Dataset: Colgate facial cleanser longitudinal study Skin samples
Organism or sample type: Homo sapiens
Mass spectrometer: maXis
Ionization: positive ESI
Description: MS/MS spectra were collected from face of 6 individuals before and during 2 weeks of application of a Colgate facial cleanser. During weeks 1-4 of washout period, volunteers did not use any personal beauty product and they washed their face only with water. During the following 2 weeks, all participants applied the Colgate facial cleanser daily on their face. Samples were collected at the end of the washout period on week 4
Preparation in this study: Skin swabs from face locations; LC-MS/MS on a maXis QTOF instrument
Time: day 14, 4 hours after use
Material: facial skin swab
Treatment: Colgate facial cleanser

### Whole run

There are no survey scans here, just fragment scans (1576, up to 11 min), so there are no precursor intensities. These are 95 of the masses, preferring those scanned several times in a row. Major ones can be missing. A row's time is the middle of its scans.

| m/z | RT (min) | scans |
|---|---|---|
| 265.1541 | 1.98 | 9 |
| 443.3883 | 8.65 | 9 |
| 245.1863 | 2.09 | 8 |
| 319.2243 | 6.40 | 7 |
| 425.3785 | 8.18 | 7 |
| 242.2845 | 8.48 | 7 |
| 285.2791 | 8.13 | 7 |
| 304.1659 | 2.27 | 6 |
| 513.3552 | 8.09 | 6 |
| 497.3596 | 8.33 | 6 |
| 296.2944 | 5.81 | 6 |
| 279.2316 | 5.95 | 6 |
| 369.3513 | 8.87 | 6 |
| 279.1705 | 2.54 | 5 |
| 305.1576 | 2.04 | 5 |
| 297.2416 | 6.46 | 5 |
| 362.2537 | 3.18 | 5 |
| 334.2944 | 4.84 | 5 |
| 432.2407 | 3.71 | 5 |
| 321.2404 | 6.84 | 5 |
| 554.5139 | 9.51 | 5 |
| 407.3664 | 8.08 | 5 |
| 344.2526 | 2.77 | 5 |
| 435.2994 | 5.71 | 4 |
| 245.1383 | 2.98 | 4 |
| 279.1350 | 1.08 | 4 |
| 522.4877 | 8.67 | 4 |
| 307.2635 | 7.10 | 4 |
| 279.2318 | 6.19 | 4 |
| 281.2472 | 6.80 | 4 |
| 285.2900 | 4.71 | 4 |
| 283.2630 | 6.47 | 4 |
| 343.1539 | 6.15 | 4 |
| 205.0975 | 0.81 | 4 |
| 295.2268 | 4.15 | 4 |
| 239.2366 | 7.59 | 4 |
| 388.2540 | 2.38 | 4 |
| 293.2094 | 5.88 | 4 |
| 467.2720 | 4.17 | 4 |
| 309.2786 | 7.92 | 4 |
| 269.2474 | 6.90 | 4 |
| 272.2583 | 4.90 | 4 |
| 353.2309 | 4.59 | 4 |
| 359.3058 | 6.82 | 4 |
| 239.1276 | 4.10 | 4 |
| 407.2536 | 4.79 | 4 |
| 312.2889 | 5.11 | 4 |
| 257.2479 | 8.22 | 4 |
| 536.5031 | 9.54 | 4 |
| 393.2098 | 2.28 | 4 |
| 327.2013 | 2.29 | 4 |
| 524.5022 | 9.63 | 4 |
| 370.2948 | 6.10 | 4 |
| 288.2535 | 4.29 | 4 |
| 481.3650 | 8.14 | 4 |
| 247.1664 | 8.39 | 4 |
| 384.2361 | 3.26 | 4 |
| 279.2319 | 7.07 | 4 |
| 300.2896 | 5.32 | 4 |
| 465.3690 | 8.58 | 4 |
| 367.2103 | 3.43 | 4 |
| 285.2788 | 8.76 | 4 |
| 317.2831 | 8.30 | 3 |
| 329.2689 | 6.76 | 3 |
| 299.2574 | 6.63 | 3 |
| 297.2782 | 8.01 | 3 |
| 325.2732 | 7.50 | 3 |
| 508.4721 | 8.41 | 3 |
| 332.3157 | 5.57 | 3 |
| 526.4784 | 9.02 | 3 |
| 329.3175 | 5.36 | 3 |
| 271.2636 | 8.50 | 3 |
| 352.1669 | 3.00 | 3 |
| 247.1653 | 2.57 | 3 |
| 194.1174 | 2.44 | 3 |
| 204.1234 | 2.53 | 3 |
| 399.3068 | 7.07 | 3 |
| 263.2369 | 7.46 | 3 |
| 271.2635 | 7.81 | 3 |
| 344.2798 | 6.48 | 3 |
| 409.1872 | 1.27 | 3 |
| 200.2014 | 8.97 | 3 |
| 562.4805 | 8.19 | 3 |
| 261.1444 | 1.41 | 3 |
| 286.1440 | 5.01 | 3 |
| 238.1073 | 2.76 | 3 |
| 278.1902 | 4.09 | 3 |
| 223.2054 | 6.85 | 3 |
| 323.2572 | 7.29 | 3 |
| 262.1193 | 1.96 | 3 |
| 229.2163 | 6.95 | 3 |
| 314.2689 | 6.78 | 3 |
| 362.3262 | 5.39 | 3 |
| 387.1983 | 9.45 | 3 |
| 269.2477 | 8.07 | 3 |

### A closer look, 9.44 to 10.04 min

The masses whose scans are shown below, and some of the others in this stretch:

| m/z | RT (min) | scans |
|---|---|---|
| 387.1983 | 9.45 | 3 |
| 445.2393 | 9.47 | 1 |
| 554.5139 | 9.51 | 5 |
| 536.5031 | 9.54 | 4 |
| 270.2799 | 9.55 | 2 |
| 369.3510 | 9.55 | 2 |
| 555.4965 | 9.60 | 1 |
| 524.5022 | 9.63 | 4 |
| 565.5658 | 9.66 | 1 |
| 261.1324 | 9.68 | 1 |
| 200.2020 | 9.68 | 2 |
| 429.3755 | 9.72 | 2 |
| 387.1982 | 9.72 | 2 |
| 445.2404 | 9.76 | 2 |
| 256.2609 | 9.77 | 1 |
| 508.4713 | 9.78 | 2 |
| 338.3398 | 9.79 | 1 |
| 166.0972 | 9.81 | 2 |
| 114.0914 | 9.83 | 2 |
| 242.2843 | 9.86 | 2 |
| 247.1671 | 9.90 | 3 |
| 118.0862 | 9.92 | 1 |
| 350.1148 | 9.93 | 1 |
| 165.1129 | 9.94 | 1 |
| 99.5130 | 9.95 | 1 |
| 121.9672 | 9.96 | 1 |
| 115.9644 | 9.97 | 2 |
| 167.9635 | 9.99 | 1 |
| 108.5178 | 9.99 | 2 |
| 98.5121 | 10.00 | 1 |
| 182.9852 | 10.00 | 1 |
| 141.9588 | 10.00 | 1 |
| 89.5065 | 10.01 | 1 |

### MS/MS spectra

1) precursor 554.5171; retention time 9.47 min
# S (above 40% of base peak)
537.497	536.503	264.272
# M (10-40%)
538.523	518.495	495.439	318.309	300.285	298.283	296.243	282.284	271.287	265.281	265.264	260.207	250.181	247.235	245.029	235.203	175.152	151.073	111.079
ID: Tentatively the lipid Cer 34:1;O3 (C34H67NO4, [M+H]+).

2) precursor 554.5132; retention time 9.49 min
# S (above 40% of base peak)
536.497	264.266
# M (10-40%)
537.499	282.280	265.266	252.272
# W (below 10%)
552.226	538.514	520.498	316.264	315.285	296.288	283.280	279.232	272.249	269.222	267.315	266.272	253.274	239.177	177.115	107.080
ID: The ion is C34H68NO4+. A better scan would help confirm this. Much of the strong signal is not assigned to this ion.

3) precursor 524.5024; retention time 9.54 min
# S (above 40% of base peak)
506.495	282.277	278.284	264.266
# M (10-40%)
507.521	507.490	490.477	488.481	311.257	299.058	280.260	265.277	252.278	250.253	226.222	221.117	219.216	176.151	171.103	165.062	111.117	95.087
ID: The ion is C33H66NO3+. (p = 0.98). Class: Sphingolipids.
Peak formulas, by exact mass:
- 95.087 = C7H11+
- 111.117 = C8H15+
- 171.103 = C9H15O3+
- 250.253 = C17H32N+
- 278.284 = C19H36N+
- 282.277 = C18H36NO+
- 311.257 = C19H35O3+
- 488.481 = C33H62NO+
- 506.495 = C33H64NO2+

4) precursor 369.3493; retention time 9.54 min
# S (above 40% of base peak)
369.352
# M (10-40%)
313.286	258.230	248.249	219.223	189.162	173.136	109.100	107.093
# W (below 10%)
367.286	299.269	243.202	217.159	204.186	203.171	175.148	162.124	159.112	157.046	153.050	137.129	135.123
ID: The ion is C27H45+. A better scan would help confirm this.

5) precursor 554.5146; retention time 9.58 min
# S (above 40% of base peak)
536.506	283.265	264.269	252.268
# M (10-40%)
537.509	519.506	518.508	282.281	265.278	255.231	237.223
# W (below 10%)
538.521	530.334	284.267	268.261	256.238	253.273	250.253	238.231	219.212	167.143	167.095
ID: C34H68NO4+; most likely C34H67NO4 as [M+H]+. No structure assigned. (p = 0.96).
Peak formulas, by exact mass:
- 167.143 = C11H19O+
- 219.212 = C16H27+
- 237.223 = C16H29O+
- 250.253 = C17H32N+
- 252.268 = C17H34N+
- 255.231 = C16H31O2+
- 264.269 = C18H34N+
- 282.281 = C18H36NO+
- 283.265 = C18H35O2+
- 536.506 = C34H66NO3+

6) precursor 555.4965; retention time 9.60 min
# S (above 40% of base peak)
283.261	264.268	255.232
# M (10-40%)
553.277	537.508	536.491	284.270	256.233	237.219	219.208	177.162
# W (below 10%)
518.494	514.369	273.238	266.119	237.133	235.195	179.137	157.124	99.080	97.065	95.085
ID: C34H67O5+; most likely C34H66O5 as [M+H]+. No structure assigned. (p = 0.75).
Candidates for C34H66O5 [M+H]+, with the chance of each:
- 11-(11-hydroxyhexadecanoyloxy)octadecanoic acid, CCCCCCCC(CCCCCCCCCC(=O)O)OC(=O)CCCCCCCCCC(O)CCCCC, p=0.10
- none of these, p=0.90
Peak formulas, by exact mass:
- 95.085 = C7H11+
- 97.065 = C6H9O+
- 99.080 = C6H11O+
- 237.219 = C16H29O+
- 255.232 = C16H31O2+
- 283.261 = C18H35O2+

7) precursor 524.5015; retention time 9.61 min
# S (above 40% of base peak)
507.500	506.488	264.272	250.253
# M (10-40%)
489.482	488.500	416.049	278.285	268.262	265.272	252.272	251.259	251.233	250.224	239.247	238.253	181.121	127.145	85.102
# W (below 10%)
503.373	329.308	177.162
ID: The ion is C33H66NO3+. A better scan would help confirm this.

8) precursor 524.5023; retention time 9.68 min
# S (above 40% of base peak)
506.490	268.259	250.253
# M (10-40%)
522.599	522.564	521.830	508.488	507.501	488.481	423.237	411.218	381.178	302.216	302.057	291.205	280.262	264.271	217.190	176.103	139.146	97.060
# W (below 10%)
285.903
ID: C33H66NO3+; most likely C33H65NO3 as [M+H]+. No structure assigned.

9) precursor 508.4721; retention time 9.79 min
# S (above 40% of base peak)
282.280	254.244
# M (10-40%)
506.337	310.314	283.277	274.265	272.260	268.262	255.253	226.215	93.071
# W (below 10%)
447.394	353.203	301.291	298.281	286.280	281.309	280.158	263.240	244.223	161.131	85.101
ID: Ion formula probably C32H62NO3+. (p = 0.58).
Peak formulas, by exact mass:
- 85.101 = C6H13+
- 93.071 = C7H9+
- 226.215 = C14H28NO+
- 268.262 = C17H34NO+
- 272.260 = C16H34NO2+
- 282.280 = C18H36NO+

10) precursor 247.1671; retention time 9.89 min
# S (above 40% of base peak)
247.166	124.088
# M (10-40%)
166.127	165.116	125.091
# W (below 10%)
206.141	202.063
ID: The ion is C12H19N6+. A better scan would help confirm this. (p = 0.90).
Peak formulas, by exact mass:
- 124.088 = C6H10N3+
- 206.141 = C10H16N5+
- 247.166 = precursor

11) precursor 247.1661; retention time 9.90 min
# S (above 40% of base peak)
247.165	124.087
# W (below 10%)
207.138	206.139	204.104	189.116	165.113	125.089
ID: Ion formula probably C12H19N6+. (p = 0.74).
Peak formulas, by exact mass:
- 124.087 = C6H10N3+
- 165.113 = C8H13N4+
- 206.139 = C10H16N5+
- 247.165 = precursor

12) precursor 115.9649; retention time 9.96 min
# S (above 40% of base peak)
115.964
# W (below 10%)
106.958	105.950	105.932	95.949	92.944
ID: Likely inorganic or metal-containing ion. A better scan would help confirm this. (p = 0.74)

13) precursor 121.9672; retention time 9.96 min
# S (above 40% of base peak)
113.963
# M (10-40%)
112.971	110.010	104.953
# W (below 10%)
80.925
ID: Likely inorganic or metal-containing ion. (p = 0.80)

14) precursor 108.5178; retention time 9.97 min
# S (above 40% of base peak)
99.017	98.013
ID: Likely inorganic or metal-containing ion. A better scan would help confirm this. (p = 0.78)

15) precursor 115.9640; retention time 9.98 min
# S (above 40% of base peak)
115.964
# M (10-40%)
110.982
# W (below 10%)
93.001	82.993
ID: Likely inorganic or metal-containing ion. A better scan would help confirm this. (p = 0.75)

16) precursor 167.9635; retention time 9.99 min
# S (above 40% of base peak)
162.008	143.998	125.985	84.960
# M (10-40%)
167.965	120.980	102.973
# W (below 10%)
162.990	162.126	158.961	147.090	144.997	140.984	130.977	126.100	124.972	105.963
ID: Likely inorganic or metal-containing ion. (p = 0.80)

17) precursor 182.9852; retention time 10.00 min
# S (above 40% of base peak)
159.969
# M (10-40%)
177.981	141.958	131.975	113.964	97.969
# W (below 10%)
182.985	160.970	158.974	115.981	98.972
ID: Likely inorganic or metal-containing ion. (p = 0.80)

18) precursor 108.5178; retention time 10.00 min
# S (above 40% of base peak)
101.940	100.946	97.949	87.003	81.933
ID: Likely inorganic or metal-containing ion. A better scan would help confirm this. (p = 0.78)

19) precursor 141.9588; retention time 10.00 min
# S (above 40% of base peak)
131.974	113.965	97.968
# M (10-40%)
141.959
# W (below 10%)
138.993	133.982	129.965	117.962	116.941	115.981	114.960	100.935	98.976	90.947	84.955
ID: Likely inorganic or metal-containing ion. (p = 0.80)

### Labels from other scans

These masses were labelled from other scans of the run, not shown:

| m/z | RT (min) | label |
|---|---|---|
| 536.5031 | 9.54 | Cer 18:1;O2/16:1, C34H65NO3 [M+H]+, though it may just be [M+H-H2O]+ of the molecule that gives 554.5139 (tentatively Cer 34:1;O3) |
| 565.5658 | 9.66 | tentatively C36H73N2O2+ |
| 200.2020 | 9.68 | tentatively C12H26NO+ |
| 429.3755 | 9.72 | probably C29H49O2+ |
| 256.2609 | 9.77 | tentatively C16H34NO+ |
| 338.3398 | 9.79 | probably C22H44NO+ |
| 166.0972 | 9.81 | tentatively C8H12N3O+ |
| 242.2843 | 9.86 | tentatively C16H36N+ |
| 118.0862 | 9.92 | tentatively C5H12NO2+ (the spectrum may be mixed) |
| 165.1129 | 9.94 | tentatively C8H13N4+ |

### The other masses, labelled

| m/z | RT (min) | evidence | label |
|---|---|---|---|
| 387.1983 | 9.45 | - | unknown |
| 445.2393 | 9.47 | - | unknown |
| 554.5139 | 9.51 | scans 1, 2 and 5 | tentatively Cer 34:1;O3, C34H67NO4 [M+H]+ |
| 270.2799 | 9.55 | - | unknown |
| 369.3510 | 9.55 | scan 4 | probably C27H45+ |
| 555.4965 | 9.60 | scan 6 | probably C34H66O5 [M+H]+ |
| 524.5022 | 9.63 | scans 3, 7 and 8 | probably C33H65NO3 [M+H]+ |
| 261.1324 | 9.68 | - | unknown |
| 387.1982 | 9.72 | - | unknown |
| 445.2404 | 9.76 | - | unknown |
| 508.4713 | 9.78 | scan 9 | tentatively C32H62NO3+ |
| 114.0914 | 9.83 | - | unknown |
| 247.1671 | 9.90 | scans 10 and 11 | probably C12H19N6+ |
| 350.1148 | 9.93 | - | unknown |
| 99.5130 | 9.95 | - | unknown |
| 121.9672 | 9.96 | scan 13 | probably an inorganic or metal-containing ion |
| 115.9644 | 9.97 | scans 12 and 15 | probably an inorganic or metal-containing ion |
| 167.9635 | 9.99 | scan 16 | probably an inorganic or metal-containing ion |
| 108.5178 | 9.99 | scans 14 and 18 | probably an inorganic or metal-containing ion |
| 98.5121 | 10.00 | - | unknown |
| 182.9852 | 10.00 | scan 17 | probably an inorganic or metal-containing ion |
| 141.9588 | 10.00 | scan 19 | probably an inorganic or metal-containing ion |
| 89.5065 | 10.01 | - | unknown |